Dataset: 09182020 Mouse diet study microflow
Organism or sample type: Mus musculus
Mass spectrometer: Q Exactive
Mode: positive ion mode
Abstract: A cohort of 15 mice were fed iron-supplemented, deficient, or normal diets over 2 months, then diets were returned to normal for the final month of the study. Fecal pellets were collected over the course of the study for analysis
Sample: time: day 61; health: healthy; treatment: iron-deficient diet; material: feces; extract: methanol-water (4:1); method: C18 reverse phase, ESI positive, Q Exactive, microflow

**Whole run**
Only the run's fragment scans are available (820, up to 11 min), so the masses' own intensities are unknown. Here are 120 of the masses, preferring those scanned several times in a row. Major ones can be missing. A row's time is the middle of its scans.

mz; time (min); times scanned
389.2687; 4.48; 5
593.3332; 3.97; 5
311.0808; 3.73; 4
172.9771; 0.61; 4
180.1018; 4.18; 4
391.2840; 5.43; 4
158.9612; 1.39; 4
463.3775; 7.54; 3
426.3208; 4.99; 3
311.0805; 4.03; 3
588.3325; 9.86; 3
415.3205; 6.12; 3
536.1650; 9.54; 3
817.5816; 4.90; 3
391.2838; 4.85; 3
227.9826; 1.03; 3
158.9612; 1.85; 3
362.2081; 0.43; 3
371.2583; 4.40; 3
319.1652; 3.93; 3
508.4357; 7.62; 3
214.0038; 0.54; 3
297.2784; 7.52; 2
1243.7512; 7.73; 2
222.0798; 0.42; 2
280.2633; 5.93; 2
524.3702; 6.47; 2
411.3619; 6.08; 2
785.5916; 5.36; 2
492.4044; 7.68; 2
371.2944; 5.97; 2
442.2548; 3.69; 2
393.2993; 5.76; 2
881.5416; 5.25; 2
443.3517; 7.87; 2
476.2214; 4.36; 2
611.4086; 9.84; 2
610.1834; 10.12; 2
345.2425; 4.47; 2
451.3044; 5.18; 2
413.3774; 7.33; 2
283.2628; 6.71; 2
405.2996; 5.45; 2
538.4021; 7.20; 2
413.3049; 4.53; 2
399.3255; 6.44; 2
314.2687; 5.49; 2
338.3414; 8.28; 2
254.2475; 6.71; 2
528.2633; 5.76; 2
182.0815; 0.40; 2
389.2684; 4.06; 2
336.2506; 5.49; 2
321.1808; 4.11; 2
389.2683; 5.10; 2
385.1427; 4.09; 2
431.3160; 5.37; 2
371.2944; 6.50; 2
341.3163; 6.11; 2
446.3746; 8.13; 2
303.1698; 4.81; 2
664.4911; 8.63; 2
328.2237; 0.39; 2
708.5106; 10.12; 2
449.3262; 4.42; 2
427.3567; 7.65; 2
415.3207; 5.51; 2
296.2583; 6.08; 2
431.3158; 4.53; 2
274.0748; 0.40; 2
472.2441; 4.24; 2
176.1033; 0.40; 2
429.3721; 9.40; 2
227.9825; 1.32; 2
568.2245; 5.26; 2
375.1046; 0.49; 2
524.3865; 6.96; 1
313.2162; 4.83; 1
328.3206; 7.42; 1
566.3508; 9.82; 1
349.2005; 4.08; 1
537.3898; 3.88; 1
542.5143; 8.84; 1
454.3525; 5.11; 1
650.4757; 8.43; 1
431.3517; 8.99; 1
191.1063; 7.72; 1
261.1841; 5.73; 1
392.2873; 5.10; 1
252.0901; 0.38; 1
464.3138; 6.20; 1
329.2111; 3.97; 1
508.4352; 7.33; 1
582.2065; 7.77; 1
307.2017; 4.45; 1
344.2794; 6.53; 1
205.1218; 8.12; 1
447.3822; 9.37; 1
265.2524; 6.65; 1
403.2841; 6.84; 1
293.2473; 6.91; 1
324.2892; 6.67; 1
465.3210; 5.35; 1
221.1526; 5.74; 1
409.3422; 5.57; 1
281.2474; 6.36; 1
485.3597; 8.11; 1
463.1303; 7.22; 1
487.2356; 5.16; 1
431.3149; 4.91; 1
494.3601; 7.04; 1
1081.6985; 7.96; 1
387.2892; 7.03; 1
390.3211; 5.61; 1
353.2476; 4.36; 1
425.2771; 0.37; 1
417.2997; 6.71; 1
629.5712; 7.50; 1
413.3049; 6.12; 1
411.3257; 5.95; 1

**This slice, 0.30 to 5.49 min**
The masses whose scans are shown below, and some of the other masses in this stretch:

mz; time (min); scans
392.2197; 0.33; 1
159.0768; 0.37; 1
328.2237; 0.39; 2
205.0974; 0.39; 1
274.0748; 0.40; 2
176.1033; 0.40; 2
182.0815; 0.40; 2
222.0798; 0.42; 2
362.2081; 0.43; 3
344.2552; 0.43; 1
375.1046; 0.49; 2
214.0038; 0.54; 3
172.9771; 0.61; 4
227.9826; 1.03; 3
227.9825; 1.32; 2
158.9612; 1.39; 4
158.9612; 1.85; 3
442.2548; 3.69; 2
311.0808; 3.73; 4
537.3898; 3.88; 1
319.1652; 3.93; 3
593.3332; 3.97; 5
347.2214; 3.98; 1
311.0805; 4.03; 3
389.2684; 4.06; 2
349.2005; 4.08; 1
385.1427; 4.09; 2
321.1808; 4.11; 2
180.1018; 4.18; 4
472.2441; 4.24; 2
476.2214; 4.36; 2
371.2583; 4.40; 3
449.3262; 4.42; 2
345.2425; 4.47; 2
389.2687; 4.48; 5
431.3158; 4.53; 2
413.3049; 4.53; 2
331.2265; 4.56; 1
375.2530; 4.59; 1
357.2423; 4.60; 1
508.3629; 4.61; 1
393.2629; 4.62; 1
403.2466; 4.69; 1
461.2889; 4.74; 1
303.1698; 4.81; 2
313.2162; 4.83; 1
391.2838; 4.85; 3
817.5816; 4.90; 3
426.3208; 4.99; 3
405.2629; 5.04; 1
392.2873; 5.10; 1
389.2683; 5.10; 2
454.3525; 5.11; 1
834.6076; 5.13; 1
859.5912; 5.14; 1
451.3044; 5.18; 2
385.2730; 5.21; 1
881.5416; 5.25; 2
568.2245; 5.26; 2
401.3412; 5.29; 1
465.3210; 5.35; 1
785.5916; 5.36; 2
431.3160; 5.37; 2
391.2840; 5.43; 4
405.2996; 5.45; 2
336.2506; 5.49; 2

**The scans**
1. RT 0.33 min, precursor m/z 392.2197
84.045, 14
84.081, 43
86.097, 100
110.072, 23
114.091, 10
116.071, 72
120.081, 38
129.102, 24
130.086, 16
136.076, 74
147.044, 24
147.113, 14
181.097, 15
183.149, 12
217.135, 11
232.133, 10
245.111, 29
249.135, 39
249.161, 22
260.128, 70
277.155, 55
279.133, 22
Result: Ion C20H30N3O5+, likely [M+H]+ of C20H29N3O5; structure open. Estimated probability 0.81.
Candidates for C20H29N3O5 [M+H]+, with the chance of each: Leu-Tyr-Pro, CC(C)CC(N)C(=O)NC(Cc1ccc(O)cc1)C(=O)N1CCCC1C(=O)O (0.08); Ile-Tyr-Pro, CCC(C)C(N)C(=O)NC(Cc1ccc(O)cc1)C(=O)N1CCCC1C(=O)O (0.05); Tyr-Ile-Pro, CCC(C)C(NC(=O)C(N)Cc1ccc(O)cc1)C(=O)N1CCCC1C(=O)O (0.04); Tyr-Leu-Pro, CC(C)CC(NC(=O)C(N)Cc1ccc(O)cc1)C(=O)N1CCCC1C(=O)O (0.04); NCCCCCC(=O)NC(Cc1ccc(O)cc1)C(=O)N1CCCC1C(=O)O (in silico) (0.03); something else (0.76)
Peak assignments: 84.045 C4H6NO+; 84.081 C5H10N+; 86.097 C5H12N+; 110.072 C5H8N3+; 114.091 C6H12NO+; 116.071 C5H10NO2+; 120.081 C8H10N+; 129.102 C6H13N2O+; 130.086 C6H12NO2+; 136.076 C8H10NO+; 147.044 C9H7O2+; 147.113 C6H15N2O2+; 181.097 C9H13N2O2+; 183.149 C10H19N2O+; 217.135 C13H17N2O+ (loss of C7H13NO4); 249.161 C14H21N2O2+ (loss of C6H9NO3); 260.128 C15H18NO3+ (loss of C5H12N2O2); 277.155 C15H21N2O3+ (loss of C5H9NO2); 279.133 C14H19N2O4+ (loss of C6H11NO)

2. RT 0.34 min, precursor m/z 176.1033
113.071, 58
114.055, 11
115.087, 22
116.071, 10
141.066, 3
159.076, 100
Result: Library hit: Citrulline; C6H13N3O3; [M+H]+; N=C(O)NCCCC(N)C(=O)O.
Peak assignments: 113.071 C5H9N2O+ (loss of CH5NO2); 114.055 C5H8NO2+ (loss of CH6N2O); 115.087 C5H11N2O+ (loss of CH3NO2); 116.071 C5H10NO2+ (*CCCC(N)C(=O)O); 141.066 C6H9N2O2+ (loss of H2O + NH3); 159.076 C6H11N2O3+ (loss of NH3)

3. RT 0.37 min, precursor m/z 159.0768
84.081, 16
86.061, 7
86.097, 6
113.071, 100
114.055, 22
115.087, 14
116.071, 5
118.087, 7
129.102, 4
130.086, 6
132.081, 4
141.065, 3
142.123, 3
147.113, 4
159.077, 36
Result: Comes out with scan 2, and the two masses fit one molecule, C6H13N3O3, as [M+H]+ there and [M+H-NH3]+ here. That would make the ion C6H11N2O3+.
Peak assignments: 84.081 C5H10N+ (loss of CHNO3); 86.061 C4H8NO+ (loss of C2H3NO2); 113.071 C5H9N2O+ (loss of CH2O2); 114.055 C5H8NO2+ (loss of CH3NO); 115.087 C5H11N2O+ (loss of CO2); 116.071 C5H10NO2+ (loss of HNCO); 159.077 C6H11N2O3+ precursor

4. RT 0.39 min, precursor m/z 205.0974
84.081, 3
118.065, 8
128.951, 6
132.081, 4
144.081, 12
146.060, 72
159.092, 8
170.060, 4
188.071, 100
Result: Neutral formula C11H12N2O2 ([M+H]+); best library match Tryptophan, SMILES NC(Cc1c[nH]c2ccccc12)C(=O)O. The spectrum does not separate it from O=C(O)CNCc1c[nH]c2ccccc12.
Peak assignments: 118.065 C8H8N+ (loss of C3H5NO2); 132.081 C9H10N+ (loss of C2H3NO2); 144.081 C10H10N+ (loss of CH3NO2); 146.060 C9H8NO+ (loss of C2H5NO); 159.092 C10H11N2+ (loss of CH2O2); 170.060 C11H8NO+ (loss of H2O + NH3); 188.071 C11H10NO2+ (loss of NH3)

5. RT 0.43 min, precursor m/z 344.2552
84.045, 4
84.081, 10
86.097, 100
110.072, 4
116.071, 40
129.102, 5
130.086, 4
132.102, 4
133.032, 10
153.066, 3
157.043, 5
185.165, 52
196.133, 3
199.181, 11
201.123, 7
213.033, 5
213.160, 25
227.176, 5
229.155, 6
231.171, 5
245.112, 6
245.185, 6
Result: Ion C17H34N3O4+, likely [M+H]+ of C17H33N3O4; structure open. Estimated probability 0.93.
Peak assignments: 84.045 C4H6NO+; 84.081 C5H10N+; 86.097 C5H12N+; 110.072 C5H8N3+; 116.071 C5H10NO2+; 129.102 C6H13N2O+; 185.165 C10H21N2O+ (loss of C7H13NO3); 199.181 C11H23N2O+ (loss of C6H11NO3); 201.123 C9H17N2O3+ (loss of C8H17NO); 213.160 C11H21N2O2+ (loss of C6H13NO2); 227.176 C12H23N2O2+ (loss of C5H11NO2); 229.155 C11H21N2O3+ (loss of C6H13NO); 231.171 C11H23N2O3+ (loss of C6H11NO)

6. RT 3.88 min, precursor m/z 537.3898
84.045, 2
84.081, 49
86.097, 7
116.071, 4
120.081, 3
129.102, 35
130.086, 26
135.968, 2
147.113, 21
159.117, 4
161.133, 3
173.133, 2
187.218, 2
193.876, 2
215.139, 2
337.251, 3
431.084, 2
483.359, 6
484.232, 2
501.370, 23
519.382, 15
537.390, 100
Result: Ion C30H53N2O6+, likely [M+H]+ of C30H52N2O6; structure open. Estimated probability 0.97. Class: Steroids and steroid derivatives.
Peak assignments: 84.081 C5H10N+; 86.097 C5H12N+; 116.071 C5H10NO2+; 120.081 C8H10N+; 129.102 C6H13N2O+; 130.086 C6H12NO2+; 147.113 C6H15N2O2+; 159.117 C12H15+; 161.133 C12H17+; 483.359 C30H47N2O3+ (loss of 3 H2O); 501.370 C30H49N2O4+ (loss of 2 H2O); 537.390 C30H53N2O6+ precursor

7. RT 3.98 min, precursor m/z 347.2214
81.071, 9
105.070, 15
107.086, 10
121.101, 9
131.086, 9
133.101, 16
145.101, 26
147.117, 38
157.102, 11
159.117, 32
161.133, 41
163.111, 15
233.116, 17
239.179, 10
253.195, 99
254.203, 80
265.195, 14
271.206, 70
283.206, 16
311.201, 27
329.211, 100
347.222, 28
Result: Ion formula C21H31O4+; adduct and structure open. Estimated probability 0.99.
Peak assignments: 81.071 C6H9+; 105.070 C8H9+; 107.086 C8H11+; 131.086 C10H11+; 133.101 C10H13+; 145.101 C11H13+; 147.117 C11H15+; 157.102 C12H13+ (loss of C9H18O4); 159.117 C12H15+ (loss of C9H16O4); 161.133 C12H17+ (loss of C9H14O4); 163.111 C11H15O+ (loss of C10H16O3); 253.195 C19H25+ (loss of C2H6O4); 254.203 C19H26+•; 265.195 C20H25+; 271.206 C19H27O+ (loss of C2H4O3); 283.206 C20H27O+ (loss of CH2O2 + H2O); 311.201 C21H27O2+ (loss of 2 H2O); 329.211 C21H29O3+ (loss of H2O); 347.222 C21H31O4+ precursor

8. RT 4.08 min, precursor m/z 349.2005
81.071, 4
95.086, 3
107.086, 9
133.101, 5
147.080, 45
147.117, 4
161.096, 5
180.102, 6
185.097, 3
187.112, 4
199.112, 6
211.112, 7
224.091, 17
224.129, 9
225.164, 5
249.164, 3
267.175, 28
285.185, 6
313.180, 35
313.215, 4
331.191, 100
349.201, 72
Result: Ion formula C20H29O5+; adduct and structure open. Estimated probability 1.00.
Peak assignments: 81.071 C6H9+; 107.086 C8H11+; 133.101 C10H13+; 147.080 C10H11O+; 161.096 C11H13O+ (loss of C9H16O4); 199.112 C14H15O+ (loss of C6H14O4); 225.164 C17H21+ (loss of C3H8O5); 267.175 C19H23O+; 285.185 C19H25O2+ (loss of CH2O2 + H2O); 313.180 C20H25O3+ (loss of 2 H2O); 331.191 C20H27O4+ (loss of H2O); 349.201 C20H29O5+ precursor

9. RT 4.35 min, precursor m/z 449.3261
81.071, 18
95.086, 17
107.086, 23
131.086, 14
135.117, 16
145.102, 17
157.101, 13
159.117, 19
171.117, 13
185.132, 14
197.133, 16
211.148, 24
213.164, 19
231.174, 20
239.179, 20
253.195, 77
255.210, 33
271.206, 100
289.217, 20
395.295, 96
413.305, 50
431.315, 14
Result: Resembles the [M+H-H2O]+ spectrum of 2b-Hydroxycholate (CC(CCC(=O)O)C1CCC2C3C(O)CC4CC(O)C(O)CC4(C)C3CC(O)C12C, m/z 407.2792); the precursor differs by +C3H6. That gives C27H45O5+. The formula is firmer than the structure.
Peak assignments: 95.086 C7H11+; 107.086 C8H11+; 131.086 C10H11+; 145.102 C11H13+; 157.101 C12H13+; 159.117 C12H15+; 171.117 C13H15+; 185.132 C14H17+; 197.133 C15H17+; 211.148 C16H19+; 213.164 C16H21+; 239.179 C18H23+; 255.210 C19H27+ (loss of C8H18O5); 271.206 C19H27O+ (loss of C8H18O4); 289.217 C19H29O2+ (loss of C8H16O3); 395.295 C27H39O2+ (loss of 3 H2O); 413.305 C27H41O3+ (loss of 2 H2O)

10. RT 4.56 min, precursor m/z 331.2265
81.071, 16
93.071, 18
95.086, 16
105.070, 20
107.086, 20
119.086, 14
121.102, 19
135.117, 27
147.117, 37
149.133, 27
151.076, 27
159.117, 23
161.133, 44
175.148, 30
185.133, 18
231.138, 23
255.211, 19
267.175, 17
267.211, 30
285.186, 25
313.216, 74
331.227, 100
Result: Ion formula C21H31O3+; adduct and structure open. Estimated probability 0.99. Class: Steroids and steroid derivatives.
Peak assignments: 81.071 C6H9+; 93.071 C7H9+; 95.086 C7H11+; 105.070 C8H9+; 107.086 C8H11+; 119.086 C9H11+; 147.117 C11H15+ (loss of C10H16O3); 149.133 C11H17+ (loss of C10H14O3); 151.076 C9H11O2+ (loss of C12H20O); 159.117 C12H15+ (loss of C9H16O3); 161.133 C12H17+ (loss of C9H14O3); 175.148 C13H19+ (loss of C8H12O3); 185.133 C14H17+ (loss of C7H14O3); 231.138 C15H19O2+ (loss of C6H12O); 255.211 C19H27+ (loss of C2H4O3); 267.175 C19H23O+; 267.211 C20H27+ (loss of CH2O2 + H2O); 285.186 C19H25O2+ (loss of C2H6O); 313.216 C21H29O2+ (loss of H2O); 331.227 C21H31O3+ precursor

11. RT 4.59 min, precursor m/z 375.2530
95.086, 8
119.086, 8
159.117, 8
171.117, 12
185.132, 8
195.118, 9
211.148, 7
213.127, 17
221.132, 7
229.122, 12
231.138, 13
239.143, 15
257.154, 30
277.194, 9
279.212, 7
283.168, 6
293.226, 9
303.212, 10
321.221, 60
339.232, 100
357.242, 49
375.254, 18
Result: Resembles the [M+H-H2O]+ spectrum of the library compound (CC(C=CC(=O)O)C1CCC2C3C(O)C(O)C4CC(O)CCC4(C)C3CCC12C, m/z 389.2686); the precursor differs by -CH2. Ion formula C23H35O4+. The formula is firmer than the structure.
Peak assignments: 119.086 C9H11+; 159.117 C12H15+; 171.117 C13H15+; 185.132 C14H17+ (loss of C9H18O4); 195.118 C15H15+; 211.148 C16H19+ (loss of C7H16O4); 213.127 C15H17O+ (loss of C8H18O3); 229.122 C15H17O2+ (loss of C8H18O2); 231.138 C15H19O2+ (loss of C8H16O2); 257.154 C17H21O2+ (loss of C6H14O2); 279.212 C21H27+; 303.212 C23H27+; 321.221 C23H29O+ (loss of 3 H2O); 339.232 C23H31O2+ (loss of 2 H2O); 357.242 C23H33O3+ (loss of H2O); 375.254 C23H35O4+ precursor

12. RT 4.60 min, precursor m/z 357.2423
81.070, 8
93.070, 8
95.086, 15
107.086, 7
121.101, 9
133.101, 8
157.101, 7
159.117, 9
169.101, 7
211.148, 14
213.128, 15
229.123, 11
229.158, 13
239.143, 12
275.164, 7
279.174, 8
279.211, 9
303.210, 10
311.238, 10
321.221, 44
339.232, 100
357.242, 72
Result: Level 3: related to the [M+H-H2O]+ ion of 12-Ketolithocholic acid, CC(CCC(=O)O)C1CCC2C3CCC4CC(O)CCC4(C)C3CC(=O)C12C, with -CH4 (-16.0313 Da). That gives C23H33O3+. The link is tentative.
Peak assignments: 81.070 C6H9+; 93.070 C7H9+; 95.086 C7H11+; 107.086 C8H11+; 133.101 C10H13+; 157.101 C12H13+; 159.117 C12H15+ (loss of C11H18O3); 169.101 C13H13+ (loss of C10H20O3); 211.148 C16H19+ (loss of C7H14O3); 213.128 C15H17O+ (loss of C8H16O2); 229.158 C16H21O+ (loss of C7H12O2); 239.143 C17H19O+ (loss of C6H14O2); 279.211 C21H27+ (loss of C2H6O3); 303.210 C23H27+ (loss of 3 H2O); 311.238 C22H31O+ (loss of CH2O2); 321.221 C23H29O+ (loss of 2 H2O); 339.232 C23H31O2+ (loss of H2O); 357.242 C23H33O3+ precursor

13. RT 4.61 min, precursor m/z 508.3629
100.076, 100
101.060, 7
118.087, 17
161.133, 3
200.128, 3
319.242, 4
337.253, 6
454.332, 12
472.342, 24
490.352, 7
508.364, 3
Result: Ion C29H50NO6+, likely [M+H]+ of C29H49NO6; structure open. Estimated probability 0.97.
Peak assignments: 100.076 C5H10NO+; 101.060 C5H9O2+; 118.087 C5H12NO2+; 454.332 C29H44NO3+ (loss of 3 H2O); 472.342 C29H46NO4+ (loss of 2 H2O); 490.352 C29H48NO5+ (loss of H2O); 508.364 C29H50NO6+ precursor

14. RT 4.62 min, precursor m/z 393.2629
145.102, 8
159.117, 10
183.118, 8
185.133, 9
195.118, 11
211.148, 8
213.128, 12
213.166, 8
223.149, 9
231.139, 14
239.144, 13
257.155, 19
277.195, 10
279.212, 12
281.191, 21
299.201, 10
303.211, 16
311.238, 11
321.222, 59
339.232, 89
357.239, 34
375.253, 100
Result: Ion C23H37O5+, likely [M+H]+ of C23H36O5; structure open. Estimated probability 0.86.
Candidates for C23H36O5 [M+H]+, with the chance of each: CC(CC(=O)O)C1CCC2C3C(=O)CC4CC(O)CCC4(C)C3CC(O)C12C (0.48); CC(CCC(=O)O)C1CCC2C3C(O)CC4CC(O)CCC4(C)C3CC3OC312 (0.06); 20,22-dihydrodigoxigenin, CC12CCC(O)CC1CCC1C2CC(O)C2(C)C(C3COC(=O)C3)CCC12O (0.04); CC(CCC(=O)O)C1CCC2C3CCC4CC(O)CCC4(C)C3C(=O)C(O)C12 (0.03); something else (0.39)
Peak assignments: 145.102 C11H13+; 159.117 C12H15+; 183.118 C14H15+; 185.133 C14H17+; 195.118 C15H15+; 211.148 C16H19+; 213.128 C15H17O+; 231.139 C15H19O2+ (loss of C8H18O3); 277.195 C21H25+; 279.212 C21H27+; 281.191 C20H25O+; 299.201 C20H27O2+; 303.211 C23H27+; 311.238 C22H31O+; 321.222 C23H29O+; 339.232 C23H31O2+ (loss of 3 H2O); 375.253 C23H35O4+ (loss of H2O)

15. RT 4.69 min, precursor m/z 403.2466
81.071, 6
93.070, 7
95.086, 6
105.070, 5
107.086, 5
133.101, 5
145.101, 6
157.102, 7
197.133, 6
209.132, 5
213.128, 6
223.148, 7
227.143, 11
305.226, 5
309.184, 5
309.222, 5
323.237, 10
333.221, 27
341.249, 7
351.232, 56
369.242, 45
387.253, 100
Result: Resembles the [M+H]+ spectrum of 3a-7,12-diketo-cholanic-acid (CC(CCC(=O)O)C1CCC2C3C(=O)CC4CC(O)CCC4(C)C3CC(=O)C12C, m/z 405.2636); the precursor differs by -H2. So [M+H]+ of C24H34O5. The link is tentative.
Peak assignments: 93.070 C7H9+; 95.086 C7H11+; 105.070 C8H9+; 107.086 C8H11+; 133.101 C10H13+; 145.101 C11H13+; 157.102 C12H13+; 197.133 C15H17+; 209.132 C16H17+ (loss of C8H18O5); 213.128 C15H17O+ (loss of C9H18O4); 223.148 C17H19+ (loss of C7H16O5); 227.143 C16H19O+ (loss of C8H16O4); 305.226 C23H29+; 309.184 C21H25O2+; 323.237 C23H31O+ (loss of CH4O4); 341.249 C23H33O2+ (loss of CH2O3)

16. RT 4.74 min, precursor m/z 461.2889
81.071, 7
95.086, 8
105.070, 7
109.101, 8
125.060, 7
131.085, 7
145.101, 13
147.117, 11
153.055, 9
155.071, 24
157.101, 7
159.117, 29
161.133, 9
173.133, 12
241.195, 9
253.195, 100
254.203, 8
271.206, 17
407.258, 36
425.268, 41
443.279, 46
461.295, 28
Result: Ion formula C27H41O6+; adduct and structure open. Estimated probability 0.99. Class: Steroids and steroid derivatives.
Peak assignments: 81.071 C6H9+; 95.086 C7H11+; 105.070 C8H9+; 109.101 C8H13+; 125.060 C7H9O2+; 131.085 C10H11+; 145.101 C11H13+; 147.117 C11H15+; 153.055 C8H9O3+; 155.071 C8H11O3+; 157.101 C12H13+; 159.117 C12H15+; 161.133 C12H17+; 173.133 C13H17+; 241.195 C18H25+; 253.195 C19H25+; 271.206 C19H27O+ (loss of C8H14O5); 407.258 C27H35O3+ (loss of 3 H2O); 425.268 C27H37O4+ (loss of 2 H2O); 443.279 C27H39O5+ (loss of H2O); 461.295 C27H41O6+ precursor

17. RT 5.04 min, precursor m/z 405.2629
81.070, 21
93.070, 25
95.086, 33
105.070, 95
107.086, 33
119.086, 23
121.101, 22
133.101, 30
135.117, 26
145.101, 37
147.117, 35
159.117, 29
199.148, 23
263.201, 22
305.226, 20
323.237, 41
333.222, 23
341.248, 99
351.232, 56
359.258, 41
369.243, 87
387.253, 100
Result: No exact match. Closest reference: cholic acid, CC(CCC(=O)O)C1CCC2C3C(O)CC4CC(O)CCC4(C)C3CC(O)C12C ([M+H-H2O]+ 391.2843), shifted by +13.9793 (+O -H2). That gives C24H37O5+. The link is tentative.
Peak assignments: 81.070 C6H9+; 93.070 C7H9+; 95.086 C7H11+; 105.070 C8H9+; 107.086 C8H11+; 119.086 C9H11+; 133.101 C10H13+; 145.101 C11H13+; 147.117 C11H15+; 159.117 C12H15+; 199.148 C15H19+; 323.237 C23H31O+; 351.232 C24H31O2+ (loss of 3 H2O); 369.243 C24H33O3+ (loss of 2 H2O); 387.253 C24H35O4+ (loss of H2O)

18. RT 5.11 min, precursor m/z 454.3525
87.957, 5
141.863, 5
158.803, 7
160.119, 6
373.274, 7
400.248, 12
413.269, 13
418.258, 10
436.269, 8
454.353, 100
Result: Best ion formula, uncertain: C26H48NO5+. A better scan would help confirm this.

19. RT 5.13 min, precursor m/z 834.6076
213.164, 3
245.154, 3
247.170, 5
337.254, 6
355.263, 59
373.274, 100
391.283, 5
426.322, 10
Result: Ion formula C48H84NO10+; adduct and structure open. Estimated probability 0.95.
Peak assignments: 247.170 C16H23O2+; 337.254 C24H33O+; 355.263 C24H35O2+; 373.274 C24H37O3+; 426.322 C24H44NO5+

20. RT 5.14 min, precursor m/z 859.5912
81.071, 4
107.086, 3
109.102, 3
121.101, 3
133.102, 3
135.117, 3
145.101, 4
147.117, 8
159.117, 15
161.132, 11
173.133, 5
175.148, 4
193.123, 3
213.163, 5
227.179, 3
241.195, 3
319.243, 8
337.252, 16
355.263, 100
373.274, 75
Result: Fragments with one fitting formula: 161.132 C12H17+, 159.117 C12H15+, 147.117 C11H15+.

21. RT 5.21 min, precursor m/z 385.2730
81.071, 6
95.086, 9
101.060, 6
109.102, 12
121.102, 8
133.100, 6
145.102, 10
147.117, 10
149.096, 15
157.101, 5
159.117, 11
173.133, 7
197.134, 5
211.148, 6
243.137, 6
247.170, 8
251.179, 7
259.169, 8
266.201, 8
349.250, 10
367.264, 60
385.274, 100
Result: Ion formula C25H37O3+; adduct and structure open. Estimated probability 1.00. Class: Steroids and steroid derivatives.
Peak assignments: 81.071 C6H9+; 95.086 C7H11+; 101.060 C5H9O2+; 109.102 C8H13+; 145.102 C11H13+; 147.117 C11H15+; 149.096 C10H13O+; 157.101 C12H13+; 159.117 C12H15+; 173.133 C13H17+; 211.148 C16H19+ (loss of C9H18O3); 247.170 C16H23O2+ (loss of C9H14O); 251.179 C19H23+ (loss of C6H14O3); 259.169 C17H23O2+ (loss of C8H14O); 367.264 C25H35O2+ (loss of H2O); 385.274 C25H37O3+ precursor

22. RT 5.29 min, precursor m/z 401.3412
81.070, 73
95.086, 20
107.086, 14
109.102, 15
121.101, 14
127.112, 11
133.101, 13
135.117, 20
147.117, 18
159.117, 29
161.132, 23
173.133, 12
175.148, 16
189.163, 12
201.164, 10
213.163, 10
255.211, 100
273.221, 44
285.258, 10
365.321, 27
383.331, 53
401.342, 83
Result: Ion formula C27H45O2+; adduct and structure open. Estimated probability 1.00.
Peak assignments: 81.070 C6H9+; 95.086 C7H11+; 107.086 C8H11+; 109.102 C8H13+; 127.112 C8H15O+; 133.101 C10H13+; 147.117 C11H15+; 159.117 C12H15+; 161.132 C12H17+; 173.133 C13H17+; 175.148 C13H19+; 189.163 C14H21+; 201.164 C15H21+; 213.163 C16H21+ (loss of C11H24O2); 255.211 C19H27+ (loss of C8H18O2); 273.221 C19H29O+ (loss of C8H16O); 285.258 C21H33+ (loss of C6H12O2); 365.321 C27H41+ (loss of 2 H2O); 383.331 C27H43O+ (loss of H2O); 401.342 C27H45O2+ precursor

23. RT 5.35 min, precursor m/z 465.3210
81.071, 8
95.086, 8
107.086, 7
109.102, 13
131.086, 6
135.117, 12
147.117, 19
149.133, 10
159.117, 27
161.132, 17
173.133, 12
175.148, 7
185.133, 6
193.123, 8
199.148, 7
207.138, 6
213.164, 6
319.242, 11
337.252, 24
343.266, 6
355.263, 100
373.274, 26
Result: Ion formula C27H45O6+; adduct and structure open. Estimated probability 0.99. Class: Steroids and steroid derivatives.
Peak assignments: 81.071 C6H9+; 95.086 C7H11+; 107.086 C8H11+; 109.102 C8H13+; 131.086 C10H11+; 147.117 C11H15+; 149.133 C11H17+; 159.117 C12H15+; 161.132 C12H17+; 173.133 C13H17+; 175.148 C13H19+; 185.133 C14H17+; 193.123 C12H17O2+; 199.148 C15H19+; 207.138 C13H19O2+; 213.164 C16H21+; 319.242 C24H31+; 337.252 C24H33O+; 355.263 C24H35O2+; 373.274 C24H37O3+ (loss of C3H8O3)

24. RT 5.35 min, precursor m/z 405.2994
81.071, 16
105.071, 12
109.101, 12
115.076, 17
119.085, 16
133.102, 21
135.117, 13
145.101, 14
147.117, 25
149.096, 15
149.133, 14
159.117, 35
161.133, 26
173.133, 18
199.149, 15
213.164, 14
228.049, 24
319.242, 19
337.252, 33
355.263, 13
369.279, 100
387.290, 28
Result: Ion formula C25H41O4+; adduct and structure open. Estimated probability 1.00.
Peak assignments: 81.071 C6H9+; 105.071 C8H9+; 109.101 C8H13+; 115.076 C6H11O2+; 119.085 C9H11+; 133.102 C10H13+; 145.101 C11H13+; 147.117 C11H15+; 149.096 C10H13O+; 149.133 C11H17+; 159.117 C12H15+; 161.133 C12H17+; 173.133 C13H17+; 199.149 C15H19+; 213.164 C16H21+ (loss of C9H20O4); 319.242 C24H31+; 337.252 C24H33O+; 355.263 C24H35O2+; 369.279 C25H37O2+ (loss of 2 H2O); 387.290 C25H39O3+ (loss of H2O)

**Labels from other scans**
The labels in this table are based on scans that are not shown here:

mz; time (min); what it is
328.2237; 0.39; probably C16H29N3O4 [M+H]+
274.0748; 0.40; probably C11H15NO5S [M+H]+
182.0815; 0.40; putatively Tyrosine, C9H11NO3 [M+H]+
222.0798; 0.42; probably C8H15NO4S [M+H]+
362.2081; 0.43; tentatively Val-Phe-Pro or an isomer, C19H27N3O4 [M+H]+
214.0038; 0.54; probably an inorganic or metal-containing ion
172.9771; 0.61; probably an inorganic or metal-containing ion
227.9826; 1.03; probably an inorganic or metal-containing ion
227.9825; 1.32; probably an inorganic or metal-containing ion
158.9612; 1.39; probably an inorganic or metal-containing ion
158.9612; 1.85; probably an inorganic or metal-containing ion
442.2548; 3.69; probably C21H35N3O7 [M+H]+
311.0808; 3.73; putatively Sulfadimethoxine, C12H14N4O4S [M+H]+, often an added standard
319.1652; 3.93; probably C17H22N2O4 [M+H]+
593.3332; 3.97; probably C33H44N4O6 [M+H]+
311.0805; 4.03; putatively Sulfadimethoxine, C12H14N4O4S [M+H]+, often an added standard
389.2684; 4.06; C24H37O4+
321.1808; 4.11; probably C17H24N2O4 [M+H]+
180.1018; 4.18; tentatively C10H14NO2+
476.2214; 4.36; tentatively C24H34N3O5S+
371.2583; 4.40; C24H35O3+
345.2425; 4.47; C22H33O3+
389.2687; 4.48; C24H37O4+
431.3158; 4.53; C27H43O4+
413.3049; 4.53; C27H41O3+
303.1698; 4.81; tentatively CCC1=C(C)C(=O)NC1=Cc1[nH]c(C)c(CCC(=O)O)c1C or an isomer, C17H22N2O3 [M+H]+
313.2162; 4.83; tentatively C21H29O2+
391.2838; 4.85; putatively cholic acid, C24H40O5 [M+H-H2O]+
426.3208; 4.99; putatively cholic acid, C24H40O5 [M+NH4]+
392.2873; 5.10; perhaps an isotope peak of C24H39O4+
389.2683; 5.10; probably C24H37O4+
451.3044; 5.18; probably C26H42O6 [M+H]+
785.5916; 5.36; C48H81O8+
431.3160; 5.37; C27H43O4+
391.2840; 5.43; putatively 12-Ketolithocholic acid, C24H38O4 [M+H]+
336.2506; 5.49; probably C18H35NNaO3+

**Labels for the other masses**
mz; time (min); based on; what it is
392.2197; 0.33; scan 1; probably C20H29N3O5 [M+H]+
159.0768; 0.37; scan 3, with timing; probably [M+H-NH3]+ of the molecule that gives 176.1033 (putatively Citrulline)
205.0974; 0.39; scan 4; putatively Tryptophan or an isomer, C11H12N2O2 [M+H]+
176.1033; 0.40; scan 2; putatively Citrulline, C6H13N3O3 [M+H]+
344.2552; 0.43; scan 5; probably C17H33N3O4 [M+H]+
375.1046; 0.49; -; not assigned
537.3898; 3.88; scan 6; probably C30H52N2O6 [M+H]+
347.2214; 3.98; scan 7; C21H31O4+
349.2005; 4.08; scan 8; C20H29O5+
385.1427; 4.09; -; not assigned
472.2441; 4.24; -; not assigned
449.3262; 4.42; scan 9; C27H45O5+
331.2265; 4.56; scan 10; C21H31O3+
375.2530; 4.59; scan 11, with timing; probably [M+H-H2O]+ of the molecule that gives 393.2629 (C23H36O5)
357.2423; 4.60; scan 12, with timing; probably [M+H-2H2O]+ of the molecule that gives 393.2629 (C23H36O5)
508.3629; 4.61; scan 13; probably C29H49NO6 [M+H]+
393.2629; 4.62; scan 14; probably C23H36O5 [M+H]+
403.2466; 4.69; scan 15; probably C24H34O5 [M+H]+
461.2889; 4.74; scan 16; C27H41O6+
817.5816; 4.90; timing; probably [2M+H]+ of the molecule that gives 391.2838 (putatively cholic acid)
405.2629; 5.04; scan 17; C24H37O5+
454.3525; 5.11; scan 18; tentatively C26H48NO5+
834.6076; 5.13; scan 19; C48H84NO10+
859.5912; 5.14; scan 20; not assigned
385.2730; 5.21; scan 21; C25H37O3+
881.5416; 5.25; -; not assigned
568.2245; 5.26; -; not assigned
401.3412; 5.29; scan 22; C27H45O2+
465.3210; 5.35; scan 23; C27H45O6+
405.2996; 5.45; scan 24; C25H41O4+

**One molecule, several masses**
- At 0.40 min, 2 masses probably come from one molecule, putatively Citrulline (C6H13N3O3): 176.1033 [M+H]+ and 159.0768 [M+H-NH3]+.
- At 4.62 min, 3 masses probably come from one molecule, C23H36O5: 393.2629 [M+H]+, 375.2530 [M+H-H2O]+ and 357.2423 [M+H-2H2O]+.
- At 4.85 min, 2 masses probably come from one molecule, putatively cholic acid (C24H40O5): 391.2838 [M+H-H2O]+ and 817.5816 [2M+H]+.